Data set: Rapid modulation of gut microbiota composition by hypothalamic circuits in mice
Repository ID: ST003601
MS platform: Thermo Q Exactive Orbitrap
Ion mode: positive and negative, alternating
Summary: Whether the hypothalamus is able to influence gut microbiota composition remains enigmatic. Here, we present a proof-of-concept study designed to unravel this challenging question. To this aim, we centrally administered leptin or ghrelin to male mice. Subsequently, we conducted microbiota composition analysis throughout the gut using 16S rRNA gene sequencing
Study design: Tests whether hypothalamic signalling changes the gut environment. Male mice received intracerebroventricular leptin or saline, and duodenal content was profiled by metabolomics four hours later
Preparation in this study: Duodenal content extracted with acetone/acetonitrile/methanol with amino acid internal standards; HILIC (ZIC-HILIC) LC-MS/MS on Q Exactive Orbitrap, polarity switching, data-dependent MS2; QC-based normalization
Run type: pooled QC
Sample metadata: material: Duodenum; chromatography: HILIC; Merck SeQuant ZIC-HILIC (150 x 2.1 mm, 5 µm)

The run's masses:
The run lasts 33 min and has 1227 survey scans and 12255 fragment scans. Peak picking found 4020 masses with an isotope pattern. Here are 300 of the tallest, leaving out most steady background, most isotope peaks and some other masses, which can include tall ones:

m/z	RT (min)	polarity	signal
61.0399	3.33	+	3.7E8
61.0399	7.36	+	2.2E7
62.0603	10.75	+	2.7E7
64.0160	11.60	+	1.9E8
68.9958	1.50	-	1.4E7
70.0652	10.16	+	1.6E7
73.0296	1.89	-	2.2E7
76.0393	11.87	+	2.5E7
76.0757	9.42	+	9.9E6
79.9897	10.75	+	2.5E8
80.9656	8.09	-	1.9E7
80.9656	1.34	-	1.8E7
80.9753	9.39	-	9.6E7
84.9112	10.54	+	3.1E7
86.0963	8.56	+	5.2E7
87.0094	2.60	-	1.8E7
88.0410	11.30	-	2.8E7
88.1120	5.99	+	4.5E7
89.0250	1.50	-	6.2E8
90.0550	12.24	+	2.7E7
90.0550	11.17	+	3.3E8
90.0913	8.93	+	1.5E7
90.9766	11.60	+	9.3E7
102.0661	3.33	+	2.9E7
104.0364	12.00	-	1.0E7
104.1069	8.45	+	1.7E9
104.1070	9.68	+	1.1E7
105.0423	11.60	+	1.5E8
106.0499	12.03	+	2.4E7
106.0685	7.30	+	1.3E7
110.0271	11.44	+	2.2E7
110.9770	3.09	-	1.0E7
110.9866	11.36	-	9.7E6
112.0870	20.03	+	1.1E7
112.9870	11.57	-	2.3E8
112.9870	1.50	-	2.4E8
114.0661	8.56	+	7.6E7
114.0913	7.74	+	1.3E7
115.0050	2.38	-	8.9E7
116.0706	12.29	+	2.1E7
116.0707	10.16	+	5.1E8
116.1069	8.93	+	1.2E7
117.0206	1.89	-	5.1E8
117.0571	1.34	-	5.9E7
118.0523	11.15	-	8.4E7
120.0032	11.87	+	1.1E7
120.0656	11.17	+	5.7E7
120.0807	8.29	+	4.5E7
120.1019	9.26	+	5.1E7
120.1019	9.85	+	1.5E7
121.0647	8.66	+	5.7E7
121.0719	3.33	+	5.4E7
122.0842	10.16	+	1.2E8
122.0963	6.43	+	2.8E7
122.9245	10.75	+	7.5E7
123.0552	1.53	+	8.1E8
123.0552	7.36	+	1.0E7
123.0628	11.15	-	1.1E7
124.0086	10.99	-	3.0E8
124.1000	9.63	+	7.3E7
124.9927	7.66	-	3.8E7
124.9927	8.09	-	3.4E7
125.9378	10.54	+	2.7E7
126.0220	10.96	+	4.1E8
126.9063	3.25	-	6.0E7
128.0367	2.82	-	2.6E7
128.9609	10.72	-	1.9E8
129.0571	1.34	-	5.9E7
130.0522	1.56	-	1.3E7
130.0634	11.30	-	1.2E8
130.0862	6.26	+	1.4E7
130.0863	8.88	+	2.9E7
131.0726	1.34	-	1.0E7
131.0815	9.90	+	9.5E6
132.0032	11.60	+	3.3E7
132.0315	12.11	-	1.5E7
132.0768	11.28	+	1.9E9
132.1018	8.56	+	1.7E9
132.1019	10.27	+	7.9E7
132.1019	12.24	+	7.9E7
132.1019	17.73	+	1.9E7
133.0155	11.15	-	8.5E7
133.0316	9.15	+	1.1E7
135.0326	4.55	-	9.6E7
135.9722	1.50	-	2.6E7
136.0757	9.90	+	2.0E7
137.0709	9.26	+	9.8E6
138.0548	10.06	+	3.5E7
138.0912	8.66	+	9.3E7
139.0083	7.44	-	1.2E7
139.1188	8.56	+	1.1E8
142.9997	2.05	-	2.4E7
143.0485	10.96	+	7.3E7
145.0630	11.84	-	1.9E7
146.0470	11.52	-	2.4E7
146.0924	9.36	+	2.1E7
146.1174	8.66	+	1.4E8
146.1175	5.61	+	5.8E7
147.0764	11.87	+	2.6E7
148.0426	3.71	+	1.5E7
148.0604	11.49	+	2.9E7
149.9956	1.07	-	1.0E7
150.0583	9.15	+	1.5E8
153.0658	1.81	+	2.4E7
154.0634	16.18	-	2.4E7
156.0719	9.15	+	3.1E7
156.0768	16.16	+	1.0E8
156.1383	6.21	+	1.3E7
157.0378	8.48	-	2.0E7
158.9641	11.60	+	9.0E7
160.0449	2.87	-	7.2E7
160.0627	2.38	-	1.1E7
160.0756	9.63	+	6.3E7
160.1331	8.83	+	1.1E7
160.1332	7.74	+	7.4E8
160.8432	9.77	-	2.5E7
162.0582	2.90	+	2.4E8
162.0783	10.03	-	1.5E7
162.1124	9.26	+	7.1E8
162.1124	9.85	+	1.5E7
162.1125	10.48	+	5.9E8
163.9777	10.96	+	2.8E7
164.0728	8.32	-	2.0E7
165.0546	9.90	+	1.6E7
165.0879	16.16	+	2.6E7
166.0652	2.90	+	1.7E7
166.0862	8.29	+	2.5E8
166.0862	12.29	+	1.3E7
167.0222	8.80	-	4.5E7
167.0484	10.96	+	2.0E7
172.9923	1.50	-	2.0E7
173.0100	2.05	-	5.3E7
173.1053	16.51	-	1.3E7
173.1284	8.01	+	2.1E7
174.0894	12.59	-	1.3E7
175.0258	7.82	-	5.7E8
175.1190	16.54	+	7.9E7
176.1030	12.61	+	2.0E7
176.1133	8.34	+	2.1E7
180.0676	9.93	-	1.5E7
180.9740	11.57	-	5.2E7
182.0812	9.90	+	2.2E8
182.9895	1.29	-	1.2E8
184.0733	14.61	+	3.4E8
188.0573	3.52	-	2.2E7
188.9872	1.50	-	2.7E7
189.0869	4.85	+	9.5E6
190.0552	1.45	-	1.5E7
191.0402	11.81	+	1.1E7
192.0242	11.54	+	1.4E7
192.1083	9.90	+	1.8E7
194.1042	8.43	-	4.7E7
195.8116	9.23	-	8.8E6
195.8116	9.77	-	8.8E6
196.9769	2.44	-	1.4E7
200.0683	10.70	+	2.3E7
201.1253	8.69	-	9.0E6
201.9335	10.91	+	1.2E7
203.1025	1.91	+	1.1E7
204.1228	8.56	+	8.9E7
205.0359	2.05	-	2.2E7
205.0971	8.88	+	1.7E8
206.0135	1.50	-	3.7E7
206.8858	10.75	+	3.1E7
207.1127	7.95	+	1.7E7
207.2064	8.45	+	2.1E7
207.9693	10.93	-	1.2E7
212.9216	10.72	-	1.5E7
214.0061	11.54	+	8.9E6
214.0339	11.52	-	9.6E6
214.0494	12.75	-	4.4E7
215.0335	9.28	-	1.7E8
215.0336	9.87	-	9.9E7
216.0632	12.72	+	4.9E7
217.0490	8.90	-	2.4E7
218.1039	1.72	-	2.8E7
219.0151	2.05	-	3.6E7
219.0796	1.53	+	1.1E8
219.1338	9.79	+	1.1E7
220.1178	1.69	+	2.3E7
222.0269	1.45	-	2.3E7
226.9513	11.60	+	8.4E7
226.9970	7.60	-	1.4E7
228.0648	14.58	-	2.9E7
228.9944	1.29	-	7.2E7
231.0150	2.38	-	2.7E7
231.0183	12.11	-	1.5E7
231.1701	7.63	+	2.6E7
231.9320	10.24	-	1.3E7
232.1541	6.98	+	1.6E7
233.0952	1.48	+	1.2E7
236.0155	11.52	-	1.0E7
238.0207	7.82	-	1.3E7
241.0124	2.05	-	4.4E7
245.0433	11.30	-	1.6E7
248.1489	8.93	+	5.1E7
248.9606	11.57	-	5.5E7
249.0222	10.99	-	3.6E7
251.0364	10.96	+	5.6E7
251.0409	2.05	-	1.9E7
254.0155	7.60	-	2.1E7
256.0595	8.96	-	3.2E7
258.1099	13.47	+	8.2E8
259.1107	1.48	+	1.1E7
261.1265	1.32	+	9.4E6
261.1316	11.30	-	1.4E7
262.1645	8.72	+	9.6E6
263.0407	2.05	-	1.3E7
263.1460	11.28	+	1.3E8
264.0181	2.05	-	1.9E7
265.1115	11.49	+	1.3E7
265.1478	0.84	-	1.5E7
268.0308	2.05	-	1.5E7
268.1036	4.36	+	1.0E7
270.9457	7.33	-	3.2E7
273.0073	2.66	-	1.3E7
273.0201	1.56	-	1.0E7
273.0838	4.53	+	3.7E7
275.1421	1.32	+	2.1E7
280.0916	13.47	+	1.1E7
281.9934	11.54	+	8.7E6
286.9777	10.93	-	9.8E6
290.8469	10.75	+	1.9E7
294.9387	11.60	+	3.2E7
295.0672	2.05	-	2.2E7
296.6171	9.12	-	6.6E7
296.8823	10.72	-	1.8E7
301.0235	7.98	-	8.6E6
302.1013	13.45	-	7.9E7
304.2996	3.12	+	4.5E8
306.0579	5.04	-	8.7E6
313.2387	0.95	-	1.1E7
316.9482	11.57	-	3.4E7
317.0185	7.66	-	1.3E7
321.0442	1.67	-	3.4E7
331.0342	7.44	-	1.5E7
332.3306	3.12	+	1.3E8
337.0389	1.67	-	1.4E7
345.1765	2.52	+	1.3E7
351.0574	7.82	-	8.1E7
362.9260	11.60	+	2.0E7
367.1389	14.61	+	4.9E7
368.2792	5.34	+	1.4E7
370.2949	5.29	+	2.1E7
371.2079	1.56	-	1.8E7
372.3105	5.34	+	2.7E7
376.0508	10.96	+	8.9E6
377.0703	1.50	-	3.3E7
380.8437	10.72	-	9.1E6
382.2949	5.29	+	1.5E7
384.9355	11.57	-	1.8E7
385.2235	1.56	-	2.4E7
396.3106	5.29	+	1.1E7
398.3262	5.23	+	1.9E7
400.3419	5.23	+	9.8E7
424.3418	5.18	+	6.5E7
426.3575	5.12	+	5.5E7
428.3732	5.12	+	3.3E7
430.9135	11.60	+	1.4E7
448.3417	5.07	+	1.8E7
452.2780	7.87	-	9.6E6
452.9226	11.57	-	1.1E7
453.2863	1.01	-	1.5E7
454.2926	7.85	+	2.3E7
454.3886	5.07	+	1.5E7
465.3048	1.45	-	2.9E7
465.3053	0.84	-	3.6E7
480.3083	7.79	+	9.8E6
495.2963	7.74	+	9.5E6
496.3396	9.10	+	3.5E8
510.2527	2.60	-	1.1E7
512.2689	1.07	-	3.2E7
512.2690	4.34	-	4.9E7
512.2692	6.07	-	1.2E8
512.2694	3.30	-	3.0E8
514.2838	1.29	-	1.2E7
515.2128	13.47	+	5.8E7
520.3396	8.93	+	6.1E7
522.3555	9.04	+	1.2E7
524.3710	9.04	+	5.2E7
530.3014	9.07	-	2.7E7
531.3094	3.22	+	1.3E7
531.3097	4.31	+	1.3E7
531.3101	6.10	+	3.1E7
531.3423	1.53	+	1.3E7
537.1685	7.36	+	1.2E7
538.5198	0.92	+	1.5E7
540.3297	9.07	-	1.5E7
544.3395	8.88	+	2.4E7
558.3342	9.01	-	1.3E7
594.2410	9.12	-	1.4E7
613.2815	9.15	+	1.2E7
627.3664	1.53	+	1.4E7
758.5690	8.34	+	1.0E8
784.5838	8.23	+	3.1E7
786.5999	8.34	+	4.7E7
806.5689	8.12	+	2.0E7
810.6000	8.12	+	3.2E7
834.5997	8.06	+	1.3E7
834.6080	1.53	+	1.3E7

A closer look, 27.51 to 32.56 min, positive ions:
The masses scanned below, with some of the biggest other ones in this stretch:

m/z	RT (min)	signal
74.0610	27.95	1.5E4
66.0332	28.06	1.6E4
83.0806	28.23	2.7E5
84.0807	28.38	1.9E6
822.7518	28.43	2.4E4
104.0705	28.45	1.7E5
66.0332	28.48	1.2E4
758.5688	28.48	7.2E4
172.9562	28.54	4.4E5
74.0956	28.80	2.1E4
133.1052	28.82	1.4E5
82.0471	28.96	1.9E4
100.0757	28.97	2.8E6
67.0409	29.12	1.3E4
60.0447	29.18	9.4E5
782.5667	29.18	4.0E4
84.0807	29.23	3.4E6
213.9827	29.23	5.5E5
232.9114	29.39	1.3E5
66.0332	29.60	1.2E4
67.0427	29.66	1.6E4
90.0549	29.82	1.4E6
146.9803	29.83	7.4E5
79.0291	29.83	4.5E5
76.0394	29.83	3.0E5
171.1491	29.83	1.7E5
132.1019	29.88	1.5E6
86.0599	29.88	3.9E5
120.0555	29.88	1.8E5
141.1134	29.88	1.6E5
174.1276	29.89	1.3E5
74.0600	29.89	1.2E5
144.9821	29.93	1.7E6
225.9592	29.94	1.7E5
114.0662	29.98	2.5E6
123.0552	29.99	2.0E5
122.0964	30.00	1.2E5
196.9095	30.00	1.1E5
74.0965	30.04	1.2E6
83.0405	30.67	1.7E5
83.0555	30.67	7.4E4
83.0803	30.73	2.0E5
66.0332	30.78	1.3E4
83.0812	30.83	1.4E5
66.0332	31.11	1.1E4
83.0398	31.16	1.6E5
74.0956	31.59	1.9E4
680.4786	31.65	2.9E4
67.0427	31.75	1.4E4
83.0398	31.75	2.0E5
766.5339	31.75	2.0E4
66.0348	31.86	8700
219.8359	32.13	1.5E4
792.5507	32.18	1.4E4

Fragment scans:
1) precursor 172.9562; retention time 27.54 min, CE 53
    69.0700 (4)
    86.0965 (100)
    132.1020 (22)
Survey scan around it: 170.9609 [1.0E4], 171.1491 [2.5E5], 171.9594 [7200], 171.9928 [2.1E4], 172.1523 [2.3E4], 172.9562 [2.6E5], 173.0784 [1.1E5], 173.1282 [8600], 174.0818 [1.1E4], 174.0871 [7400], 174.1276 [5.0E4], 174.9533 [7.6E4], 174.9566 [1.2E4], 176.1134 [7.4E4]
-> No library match. No confident formula.

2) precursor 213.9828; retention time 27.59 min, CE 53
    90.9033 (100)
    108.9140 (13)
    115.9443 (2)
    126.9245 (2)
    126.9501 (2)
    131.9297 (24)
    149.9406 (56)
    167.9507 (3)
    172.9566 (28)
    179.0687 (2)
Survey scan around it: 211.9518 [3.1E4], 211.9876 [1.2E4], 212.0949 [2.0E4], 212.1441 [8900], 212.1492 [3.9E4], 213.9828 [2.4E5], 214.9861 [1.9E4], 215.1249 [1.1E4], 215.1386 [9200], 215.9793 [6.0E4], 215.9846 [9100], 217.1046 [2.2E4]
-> Likely inorganic or metal-containing ion. Confidence 0.80.

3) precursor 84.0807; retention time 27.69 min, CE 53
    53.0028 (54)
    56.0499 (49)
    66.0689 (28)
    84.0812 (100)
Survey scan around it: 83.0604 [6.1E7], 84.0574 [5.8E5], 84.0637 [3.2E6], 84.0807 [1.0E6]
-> Ion C5H10N+, likely [M+H]+ of C5H9N; structure open. The spectrum may be mixed.

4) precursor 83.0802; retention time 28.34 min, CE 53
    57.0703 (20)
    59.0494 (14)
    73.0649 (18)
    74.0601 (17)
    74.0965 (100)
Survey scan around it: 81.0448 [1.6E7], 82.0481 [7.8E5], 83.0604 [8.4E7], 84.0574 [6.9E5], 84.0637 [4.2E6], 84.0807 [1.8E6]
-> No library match. No confident formula. The spectrum may be mixed.

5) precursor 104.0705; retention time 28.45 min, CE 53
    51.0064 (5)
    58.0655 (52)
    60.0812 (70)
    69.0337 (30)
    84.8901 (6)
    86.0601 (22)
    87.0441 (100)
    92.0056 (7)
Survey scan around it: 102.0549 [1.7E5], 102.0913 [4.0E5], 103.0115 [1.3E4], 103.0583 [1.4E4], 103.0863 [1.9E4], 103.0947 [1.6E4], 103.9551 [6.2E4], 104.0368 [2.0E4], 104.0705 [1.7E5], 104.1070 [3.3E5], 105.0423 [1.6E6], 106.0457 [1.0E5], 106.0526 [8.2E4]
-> Ion C4H10NO2+, likely [M+H]+ of C4H9NO2; structure open. Confidence 0.88. The spectrum may be mixed.
Ranked candidates for C4H9NO2 [M+H]+: gamma-Aminobutyric acid, NCCCC(=O)O 0.29; 3-Aminobutanoic acid, CC(N)CC(=O)O 0.04; something else 0.67
Annotated peaks: 58.0655 = C3H8N+ loss of CH2O2; 60.0812 = C3H10N+ loss of CO2; 69.0337 = C4H5O+ loss of H2O + NH3; 86.0601 = C4H8NO+ loss of H2O; 87.0441 = C4H7O2+ loss of NH3

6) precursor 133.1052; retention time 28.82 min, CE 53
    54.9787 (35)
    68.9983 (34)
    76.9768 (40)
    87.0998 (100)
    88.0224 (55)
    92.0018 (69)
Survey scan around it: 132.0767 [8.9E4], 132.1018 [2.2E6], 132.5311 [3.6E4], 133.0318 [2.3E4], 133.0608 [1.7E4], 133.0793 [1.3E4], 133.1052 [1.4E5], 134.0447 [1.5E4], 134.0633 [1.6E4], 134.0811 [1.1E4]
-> Tentative composition C6H14NO2+. The selected precursor is its M+1 isotope peak.

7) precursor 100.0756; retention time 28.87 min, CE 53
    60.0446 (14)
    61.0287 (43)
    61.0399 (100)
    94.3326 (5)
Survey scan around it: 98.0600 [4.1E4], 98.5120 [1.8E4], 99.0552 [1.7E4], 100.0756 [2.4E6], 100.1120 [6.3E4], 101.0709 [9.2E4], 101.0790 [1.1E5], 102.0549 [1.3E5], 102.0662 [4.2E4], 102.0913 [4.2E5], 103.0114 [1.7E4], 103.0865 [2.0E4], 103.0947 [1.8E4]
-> Tentative composition C5H10NO+. Much of the strong signal is not assigned to this ion.

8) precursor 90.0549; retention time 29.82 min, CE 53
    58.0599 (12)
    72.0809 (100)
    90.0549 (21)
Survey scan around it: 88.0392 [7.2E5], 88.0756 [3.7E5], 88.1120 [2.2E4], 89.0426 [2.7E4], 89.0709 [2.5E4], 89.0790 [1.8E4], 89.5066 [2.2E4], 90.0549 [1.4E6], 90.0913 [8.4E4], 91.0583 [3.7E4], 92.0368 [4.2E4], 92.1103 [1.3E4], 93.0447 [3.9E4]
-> Composition C3H8NO2+; not identified further. This scan alone may not settle the call. Much of the strong signal is not assigned to this ion.

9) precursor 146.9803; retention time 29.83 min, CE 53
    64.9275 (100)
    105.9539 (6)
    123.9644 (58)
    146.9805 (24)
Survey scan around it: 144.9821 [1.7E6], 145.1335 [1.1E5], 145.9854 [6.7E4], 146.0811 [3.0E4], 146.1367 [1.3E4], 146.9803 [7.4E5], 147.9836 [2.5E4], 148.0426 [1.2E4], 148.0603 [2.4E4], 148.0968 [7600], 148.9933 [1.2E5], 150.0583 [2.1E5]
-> Likely inorganic or metal-containing ion. Confidence 0.80.

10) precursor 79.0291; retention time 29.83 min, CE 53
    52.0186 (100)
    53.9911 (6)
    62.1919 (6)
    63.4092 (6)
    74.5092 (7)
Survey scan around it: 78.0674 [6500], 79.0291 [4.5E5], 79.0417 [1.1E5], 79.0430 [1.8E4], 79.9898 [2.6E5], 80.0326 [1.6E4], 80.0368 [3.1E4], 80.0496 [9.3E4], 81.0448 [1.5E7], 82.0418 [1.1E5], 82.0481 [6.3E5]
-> Ion C4H3N2+, likely [M+H]+ of C4H2N2; structure open. This scan alone may not settle the call. Confidence 0.87.
Ranked candidates for C4H2N2 [M+H]+: fumaronitrile, N#CC=CC#N 0.33; something else 0.67
Annotated peaks: 52.0186 = C3H2N+ loss of HCN

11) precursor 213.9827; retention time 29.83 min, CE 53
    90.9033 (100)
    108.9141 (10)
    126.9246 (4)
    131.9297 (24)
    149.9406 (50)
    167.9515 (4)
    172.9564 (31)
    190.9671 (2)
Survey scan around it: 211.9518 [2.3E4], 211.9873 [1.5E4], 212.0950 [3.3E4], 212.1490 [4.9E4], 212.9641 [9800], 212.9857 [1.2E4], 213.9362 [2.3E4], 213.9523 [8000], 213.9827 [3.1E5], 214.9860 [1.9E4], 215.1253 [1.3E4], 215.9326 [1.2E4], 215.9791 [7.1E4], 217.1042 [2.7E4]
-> Likely inorganic or metal-containing ion. Confidence 0.80.

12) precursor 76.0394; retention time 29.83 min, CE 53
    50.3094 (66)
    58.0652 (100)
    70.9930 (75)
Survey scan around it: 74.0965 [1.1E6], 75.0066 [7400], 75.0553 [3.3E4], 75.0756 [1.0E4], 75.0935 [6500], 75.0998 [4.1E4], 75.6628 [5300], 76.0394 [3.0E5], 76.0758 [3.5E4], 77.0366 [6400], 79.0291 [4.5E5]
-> Tentative composition C2H6NO2+. This scan alone may not settle the call. Much of the strong signal is not assigned to this ion.

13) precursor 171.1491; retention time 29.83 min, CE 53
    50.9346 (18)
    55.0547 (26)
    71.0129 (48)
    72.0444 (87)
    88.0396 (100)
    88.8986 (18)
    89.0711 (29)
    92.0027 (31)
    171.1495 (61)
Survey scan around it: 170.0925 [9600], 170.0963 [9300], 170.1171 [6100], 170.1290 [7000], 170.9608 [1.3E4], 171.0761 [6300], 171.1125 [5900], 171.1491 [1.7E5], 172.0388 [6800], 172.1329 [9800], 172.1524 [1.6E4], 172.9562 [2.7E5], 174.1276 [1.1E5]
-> Tentative composition C9H19N2O+. Much of the strong signal is not assigned to this ion.

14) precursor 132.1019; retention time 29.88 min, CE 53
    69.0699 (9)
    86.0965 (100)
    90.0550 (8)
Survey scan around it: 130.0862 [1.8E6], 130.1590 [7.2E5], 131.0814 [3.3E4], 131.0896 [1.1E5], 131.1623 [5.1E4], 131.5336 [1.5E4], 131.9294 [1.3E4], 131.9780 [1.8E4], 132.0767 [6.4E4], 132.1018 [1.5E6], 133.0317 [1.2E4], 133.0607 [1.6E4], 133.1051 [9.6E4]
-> Tentatively Leucine, CC(C)CC(N)C(=O)O or a related isomer (C6H13NO2, [M+H]+). Confidence 0.55.
Annotated peaks: 69.0699 = C5H9+ loss of CH5NO2; 86.0965 = C5H12N+ loss of CH2O2; 90.0550 = C3H8NO2+ loss of C3H6

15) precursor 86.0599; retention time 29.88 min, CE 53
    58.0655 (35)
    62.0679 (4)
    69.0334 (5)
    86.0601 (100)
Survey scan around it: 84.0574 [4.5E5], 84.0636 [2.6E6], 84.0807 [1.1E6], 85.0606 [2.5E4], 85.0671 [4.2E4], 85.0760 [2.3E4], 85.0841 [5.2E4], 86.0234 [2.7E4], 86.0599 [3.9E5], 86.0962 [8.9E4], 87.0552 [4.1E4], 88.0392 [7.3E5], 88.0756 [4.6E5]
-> Ion C4H8NO+, likely [M+H]+ of C4H7NO; structure open. Confidence 0.74.
Annotated peaks: 58.0655 = C3H8N+ loss of CO; 69.0334 = C4H5O+ loss of NH3; 86.0601 = precursor

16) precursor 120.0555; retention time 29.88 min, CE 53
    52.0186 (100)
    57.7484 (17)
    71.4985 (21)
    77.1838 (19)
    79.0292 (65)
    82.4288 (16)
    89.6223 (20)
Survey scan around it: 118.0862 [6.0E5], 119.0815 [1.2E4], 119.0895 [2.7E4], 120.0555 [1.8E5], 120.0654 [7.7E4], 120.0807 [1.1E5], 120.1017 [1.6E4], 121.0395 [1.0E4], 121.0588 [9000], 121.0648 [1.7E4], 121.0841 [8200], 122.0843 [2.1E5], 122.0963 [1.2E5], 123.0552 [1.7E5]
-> Composition C6H6N3+; not identified further. Confidence 1.00. The spectrum may be mixed.
Annotated peaks: 52.0186 = C3H2N+ loss of C3H4N2; 79.0292 = C4H3N2+ loss of C2H3N

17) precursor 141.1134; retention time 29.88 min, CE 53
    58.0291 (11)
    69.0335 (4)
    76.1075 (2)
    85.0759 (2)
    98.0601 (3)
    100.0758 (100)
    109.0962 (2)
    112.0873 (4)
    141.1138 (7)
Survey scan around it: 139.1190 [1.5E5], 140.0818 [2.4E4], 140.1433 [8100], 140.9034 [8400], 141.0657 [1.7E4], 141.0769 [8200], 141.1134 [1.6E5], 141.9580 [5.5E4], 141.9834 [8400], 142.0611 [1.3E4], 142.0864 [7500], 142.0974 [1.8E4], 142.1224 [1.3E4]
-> Tentative composition C6H13N4+. This scan alone may not settle the call.

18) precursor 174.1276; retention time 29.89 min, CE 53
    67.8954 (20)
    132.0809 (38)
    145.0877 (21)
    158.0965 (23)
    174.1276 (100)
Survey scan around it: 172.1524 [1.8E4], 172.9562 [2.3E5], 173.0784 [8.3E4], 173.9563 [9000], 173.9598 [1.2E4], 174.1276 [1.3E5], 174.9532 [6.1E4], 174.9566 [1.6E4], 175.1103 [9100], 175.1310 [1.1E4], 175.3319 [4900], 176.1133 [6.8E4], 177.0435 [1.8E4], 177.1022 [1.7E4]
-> Tentatively 2,2,4-Trimethyl-1,2-dihydroquinoline, CC1=CC(C)(C)Nc2ccccc21 or a related isomer (C12H15N, [M+H]+). Confidence 0.52.
Ranked candidates for C12H15N [M+H]+: 2,2,4-Trimethyl-1,2-dihydroquinoline, CC1=CC(C)(C)Nc2ccccc21 0.49; 1,3-dimethyl-2,3-dihydro-1-benzazepine, CC1C=Cc2ccccc2N(C)C1 0.04; something else 0.47
Annotated peaks: 132.0809 = C9H10N+ loss of C3H6; 158.0965 = C11H12N+ loss of CH4; 174.1276 = precursor

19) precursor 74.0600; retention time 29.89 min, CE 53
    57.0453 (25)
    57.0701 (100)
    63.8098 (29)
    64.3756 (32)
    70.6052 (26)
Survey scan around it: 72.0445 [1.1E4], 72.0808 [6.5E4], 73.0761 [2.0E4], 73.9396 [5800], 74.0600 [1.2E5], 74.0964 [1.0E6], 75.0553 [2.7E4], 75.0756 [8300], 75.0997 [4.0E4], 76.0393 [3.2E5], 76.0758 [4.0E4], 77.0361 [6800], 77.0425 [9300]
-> Composition C3H8NO+; not identified further. This scan alone may not settle the call. The spectrum may be mixed.

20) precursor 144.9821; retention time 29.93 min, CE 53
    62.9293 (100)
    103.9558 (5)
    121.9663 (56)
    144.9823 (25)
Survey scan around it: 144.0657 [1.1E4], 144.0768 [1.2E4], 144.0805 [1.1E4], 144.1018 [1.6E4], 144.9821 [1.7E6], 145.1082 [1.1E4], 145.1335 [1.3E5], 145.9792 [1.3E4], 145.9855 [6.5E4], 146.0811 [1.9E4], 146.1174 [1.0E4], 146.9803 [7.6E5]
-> Likely inorganic or metal-containing ion. Confidence 0.80.

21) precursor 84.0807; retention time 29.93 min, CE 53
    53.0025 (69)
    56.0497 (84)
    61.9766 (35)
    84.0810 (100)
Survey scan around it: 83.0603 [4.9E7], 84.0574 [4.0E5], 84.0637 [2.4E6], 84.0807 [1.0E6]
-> Ion C5H10N+, likely [M+H]+ of C5H9N; structure open. The spectrum may be mixed.

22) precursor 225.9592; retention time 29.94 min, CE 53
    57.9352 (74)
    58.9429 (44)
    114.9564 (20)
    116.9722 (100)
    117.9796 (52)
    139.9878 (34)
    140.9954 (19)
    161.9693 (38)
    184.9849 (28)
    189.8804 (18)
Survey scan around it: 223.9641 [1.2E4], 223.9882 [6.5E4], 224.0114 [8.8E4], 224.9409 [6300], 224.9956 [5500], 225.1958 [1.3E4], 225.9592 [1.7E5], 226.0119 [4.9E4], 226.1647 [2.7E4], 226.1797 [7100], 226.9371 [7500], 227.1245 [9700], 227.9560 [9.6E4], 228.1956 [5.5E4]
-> Likely inorganic or metal-containing ion. Confidence 0.80.

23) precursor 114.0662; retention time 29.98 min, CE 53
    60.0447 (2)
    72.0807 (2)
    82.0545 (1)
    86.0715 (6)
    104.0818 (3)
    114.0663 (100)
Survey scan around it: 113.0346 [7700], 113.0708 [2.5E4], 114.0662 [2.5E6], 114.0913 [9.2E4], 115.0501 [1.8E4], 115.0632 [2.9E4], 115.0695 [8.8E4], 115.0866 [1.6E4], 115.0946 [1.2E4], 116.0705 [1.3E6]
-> Ion C4H8N3O+, likely [M+H]+ of C4H7N3O; structure open. Confidence 0.89.
Ranked candidates for C4H7N3O [M+H]+: Creatinine, Cn1cc(O)nc1N 0.19; 2-amino-3-methylimidazol-4-ol, Cn1c(O)cnc1N 0.03; something else 0.78
Annotated peaks: 60.0447 = C2H6NO+ loss of C2H2N2; 86.0715 = C3H8N3+ loss of CO; 114.0663 = precursor

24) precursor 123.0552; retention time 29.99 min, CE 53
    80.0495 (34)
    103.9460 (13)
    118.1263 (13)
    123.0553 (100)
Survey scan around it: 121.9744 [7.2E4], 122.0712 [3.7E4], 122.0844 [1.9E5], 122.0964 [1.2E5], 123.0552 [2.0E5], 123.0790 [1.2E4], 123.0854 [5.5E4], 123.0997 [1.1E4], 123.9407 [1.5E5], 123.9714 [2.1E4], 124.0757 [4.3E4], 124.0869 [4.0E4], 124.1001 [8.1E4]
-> Ion C6H7N2O+, likely [M+H]+ of C6H6N2O; structure open. Confidence 0.86.
Ranked candidates for C6H6N2O [M+H]+: Nicotinamide, NC(=O)c1cccnc1 0.48; Isonicotinamide, NC(=O)c1ccncc1 0.15; 4H-pyrrolo[1,2-e][1,2,5]oxadiazine, C1=NOc2cccn2C1 0.06; something else 0.31
Annotated peaks: 80.0495 = C5H6N+ loss of HNCO; 123.0553 = precursor

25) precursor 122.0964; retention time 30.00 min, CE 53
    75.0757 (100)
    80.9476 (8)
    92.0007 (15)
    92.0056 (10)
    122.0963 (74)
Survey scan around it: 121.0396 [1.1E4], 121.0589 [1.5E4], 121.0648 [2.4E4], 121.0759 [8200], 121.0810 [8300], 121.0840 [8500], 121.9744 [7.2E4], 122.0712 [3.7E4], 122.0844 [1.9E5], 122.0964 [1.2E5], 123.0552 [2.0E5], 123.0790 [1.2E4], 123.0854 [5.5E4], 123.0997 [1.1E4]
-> Tentative composition C8H12N+. Much of the strong signal is not assigned to this ion. The spectrum may be mixed.

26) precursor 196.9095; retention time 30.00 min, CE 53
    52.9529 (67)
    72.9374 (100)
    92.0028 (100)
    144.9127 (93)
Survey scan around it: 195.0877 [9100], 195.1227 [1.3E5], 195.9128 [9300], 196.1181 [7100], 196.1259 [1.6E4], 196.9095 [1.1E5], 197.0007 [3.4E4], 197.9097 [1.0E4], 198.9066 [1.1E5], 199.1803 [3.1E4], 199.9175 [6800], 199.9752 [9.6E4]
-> Likely inorganic or metal-containing ion. Confidence 0.65.

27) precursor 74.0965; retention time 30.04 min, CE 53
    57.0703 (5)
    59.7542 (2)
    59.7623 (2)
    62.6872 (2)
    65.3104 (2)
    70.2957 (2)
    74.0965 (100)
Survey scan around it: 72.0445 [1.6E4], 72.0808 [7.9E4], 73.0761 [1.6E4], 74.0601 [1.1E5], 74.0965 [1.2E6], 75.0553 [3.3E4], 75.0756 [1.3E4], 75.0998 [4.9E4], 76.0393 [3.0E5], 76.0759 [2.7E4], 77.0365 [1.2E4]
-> Composition C4H12N+; not identified further. This scan alone may not settle the call.

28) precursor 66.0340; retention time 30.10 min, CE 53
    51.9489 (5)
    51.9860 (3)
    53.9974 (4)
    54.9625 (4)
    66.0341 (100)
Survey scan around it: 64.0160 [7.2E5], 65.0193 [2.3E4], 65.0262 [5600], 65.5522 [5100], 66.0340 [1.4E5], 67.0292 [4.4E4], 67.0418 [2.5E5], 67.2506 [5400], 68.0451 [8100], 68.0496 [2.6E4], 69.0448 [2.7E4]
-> Tentative composition C4H4N+. This ion alone may not settle the call.

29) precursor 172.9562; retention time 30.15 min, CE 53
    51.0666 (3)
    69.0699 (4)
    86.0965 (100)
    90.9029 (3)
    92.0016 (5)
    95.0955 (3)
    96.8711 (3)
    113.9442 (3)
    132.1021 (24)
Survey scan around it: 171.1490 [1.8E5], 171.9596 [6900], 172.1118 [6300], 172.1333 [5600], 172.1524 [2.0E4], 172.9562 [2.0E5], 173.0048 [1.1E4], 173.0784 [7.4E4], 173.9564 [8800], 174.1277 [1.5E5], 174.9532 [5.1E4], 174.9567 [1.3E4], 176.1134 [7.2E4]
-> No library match. No confident formula.

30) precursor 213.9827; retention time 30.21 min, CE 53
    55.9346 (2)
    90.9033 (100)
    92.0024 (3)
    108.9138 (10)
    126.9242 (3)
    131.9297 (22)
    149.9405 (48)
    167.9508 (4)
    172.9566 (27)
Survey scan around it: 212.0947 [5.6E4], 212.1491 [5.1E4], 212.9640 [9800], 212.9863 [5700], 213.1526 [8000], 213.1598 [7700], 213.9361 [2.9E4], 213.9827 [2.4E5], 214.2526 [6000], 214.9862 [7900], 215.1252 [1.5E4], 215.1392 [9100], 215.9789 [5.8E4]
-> Likely inorganic or metal-containing ion. Confidence 0.80.

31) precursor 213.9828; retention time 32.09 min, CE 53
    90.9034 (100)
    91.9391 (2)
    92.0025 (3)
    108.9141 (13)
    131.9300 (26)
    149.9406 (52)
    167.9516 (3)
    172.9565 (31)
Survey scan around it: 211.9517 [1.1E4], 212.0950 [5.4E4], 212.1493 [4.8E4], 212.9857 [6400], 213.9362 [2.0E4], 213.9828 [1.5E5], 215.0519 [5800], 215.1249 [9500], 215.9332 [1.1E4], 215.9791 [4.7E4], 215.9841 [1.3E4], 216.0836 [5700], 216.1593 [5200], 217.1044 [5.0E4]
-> Likely inorganic or metal-containing ion. Confidence 0.80.

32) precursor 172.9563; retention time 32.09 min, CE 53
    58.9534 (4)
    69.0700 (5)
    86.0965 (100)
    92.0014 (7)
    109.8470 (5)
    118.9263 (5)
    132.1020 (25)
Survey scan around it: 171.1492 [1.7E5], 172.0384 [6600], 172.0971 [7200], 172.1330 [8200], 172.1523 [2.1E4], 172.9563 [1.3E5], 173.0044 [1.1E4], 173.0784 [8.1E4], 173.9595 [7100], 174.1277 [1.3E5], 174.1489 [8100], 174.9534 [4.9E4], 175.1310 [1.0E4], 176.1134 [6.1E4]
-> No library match. No confident formula.

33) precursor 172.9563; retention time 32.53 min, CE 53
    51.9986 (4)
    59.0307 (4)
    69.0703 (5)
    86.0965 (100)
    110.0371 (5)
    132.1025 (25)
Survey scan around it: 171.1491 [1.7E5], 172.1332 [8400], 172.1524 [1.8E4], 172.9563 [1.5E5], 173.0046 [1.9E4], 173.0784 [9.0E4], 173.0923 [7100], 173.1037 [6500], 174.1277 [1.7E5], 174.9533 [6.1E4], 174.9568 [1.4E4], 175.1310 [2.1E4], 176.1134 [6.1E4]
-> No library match. No confident formula.

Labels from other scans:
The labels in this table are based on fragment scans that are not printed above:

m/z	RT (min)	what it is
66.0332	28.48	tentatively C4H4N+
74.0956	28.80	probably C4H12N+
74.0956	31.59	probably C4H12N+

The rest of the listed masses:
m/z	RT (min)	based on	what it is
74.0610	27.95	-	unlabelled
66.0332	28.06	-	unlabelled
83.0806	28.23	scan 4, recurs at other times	unlabelled (perhaps background, or a peak's tail)
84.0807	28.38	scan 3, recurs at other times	probably C5H9N [M+H]+ (the spectrum may be mixed) (perhaps background, or a peak's tail)
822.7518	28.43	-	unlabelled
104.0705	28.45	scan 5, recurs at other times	probably C4H9NO2 [M+H]+ (the spectrum may be mixed) (perhaps background, or a peak's tail)
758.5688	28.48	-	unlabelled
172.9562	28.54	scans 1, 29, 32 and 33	unlabelled
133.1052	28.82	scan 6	perhaps an isotope peak of C6H14NO2+
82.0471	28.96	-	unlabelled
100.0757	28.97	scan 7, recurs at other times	tentatively C5H10NO+ (the spectrum may be mixed) (perhaps background, or a peak's tail)
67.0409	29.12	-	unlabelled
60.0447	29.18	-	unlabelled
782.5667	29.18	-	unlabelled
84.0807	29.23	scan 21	probably C5H9N [M+H]+ (the spectrum may be mixed)
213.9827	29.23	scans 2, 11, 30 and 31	probably an inorganic or metal-containing ion
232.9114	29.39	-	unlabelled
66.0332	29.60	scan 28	tentatively C4H4N+
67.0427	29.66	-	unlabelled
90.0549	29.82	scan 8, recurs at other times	probably C3H8NO2+ (the spectrum may be mixed) (perhaps background, or a peak's tail)
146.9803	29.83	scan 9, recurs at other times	probably an inorganic or metal-containing ion (perhaps background, or a peak's tail)
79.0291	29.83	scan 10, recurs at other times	probably C4H2N2 [M+H]+ (perhaps background, or a peak's tail)
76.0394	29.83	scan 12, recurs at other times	tentatively C2H6NO2+ (the spectrum may be mixed) (perhaps background, or a peak's tail)
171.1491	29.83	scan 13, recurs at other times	tentatively C9H19N2O+ (the spectrum may be mixed) (perhaps background, or a peak's tail)
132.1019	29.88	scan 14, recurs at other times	tentatively Leucine or an isomer, C6H13NO2 [M+H]+ (perhaps background, or a peak's tail)
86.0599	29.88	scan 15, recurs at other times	probably C4H7NO [M+H]+ (perhaps background, or a peak's tail)
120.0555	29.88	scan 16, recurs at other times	C6H6N3+ (the spectrum may be mixed) (perhaps background, or a peak's tail)
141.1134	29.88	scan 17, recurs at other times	tentatively C6H13N4+ (perhaps background, or a peak's tail)
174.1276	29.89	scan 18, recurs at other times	tentatively 2,2,4-Trimethyl-1,2-dihydroquinoline or an isomer, C12H15N [M+H]+, usually a lab contaminant (perhaps background, or a peak's tail)
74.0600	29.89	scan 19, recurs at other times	probably C3H8NO+ (the spectrum may be mixed) (perhaps background, or a peak's tail)
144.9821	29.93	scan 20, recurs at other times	probably an inorganic or metal-containing ion (perhaps background, or a peak's tail)
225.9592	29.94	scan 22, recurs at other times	probably an inorganic or metal-containing ion (perhaps background, or a peak's tail)
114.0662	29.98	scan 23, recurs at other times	probably C4H7N3O [M+H]+ (perhaps background, or a peak's tail)
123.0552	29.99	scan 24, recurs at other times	probably C6H6N2O [M+H]+ (perhaps background, or a peak's tail)
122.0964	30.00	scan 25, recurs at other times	tentatively C8H12N+ (the spectrum may be mixed) (perhaps background, or a peak's tail)
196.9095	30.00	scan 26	probably an inorganic or metal-containing ion
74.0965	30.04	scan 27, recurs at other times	probably C4H12N+ (perhaps background, or a peak's tail)
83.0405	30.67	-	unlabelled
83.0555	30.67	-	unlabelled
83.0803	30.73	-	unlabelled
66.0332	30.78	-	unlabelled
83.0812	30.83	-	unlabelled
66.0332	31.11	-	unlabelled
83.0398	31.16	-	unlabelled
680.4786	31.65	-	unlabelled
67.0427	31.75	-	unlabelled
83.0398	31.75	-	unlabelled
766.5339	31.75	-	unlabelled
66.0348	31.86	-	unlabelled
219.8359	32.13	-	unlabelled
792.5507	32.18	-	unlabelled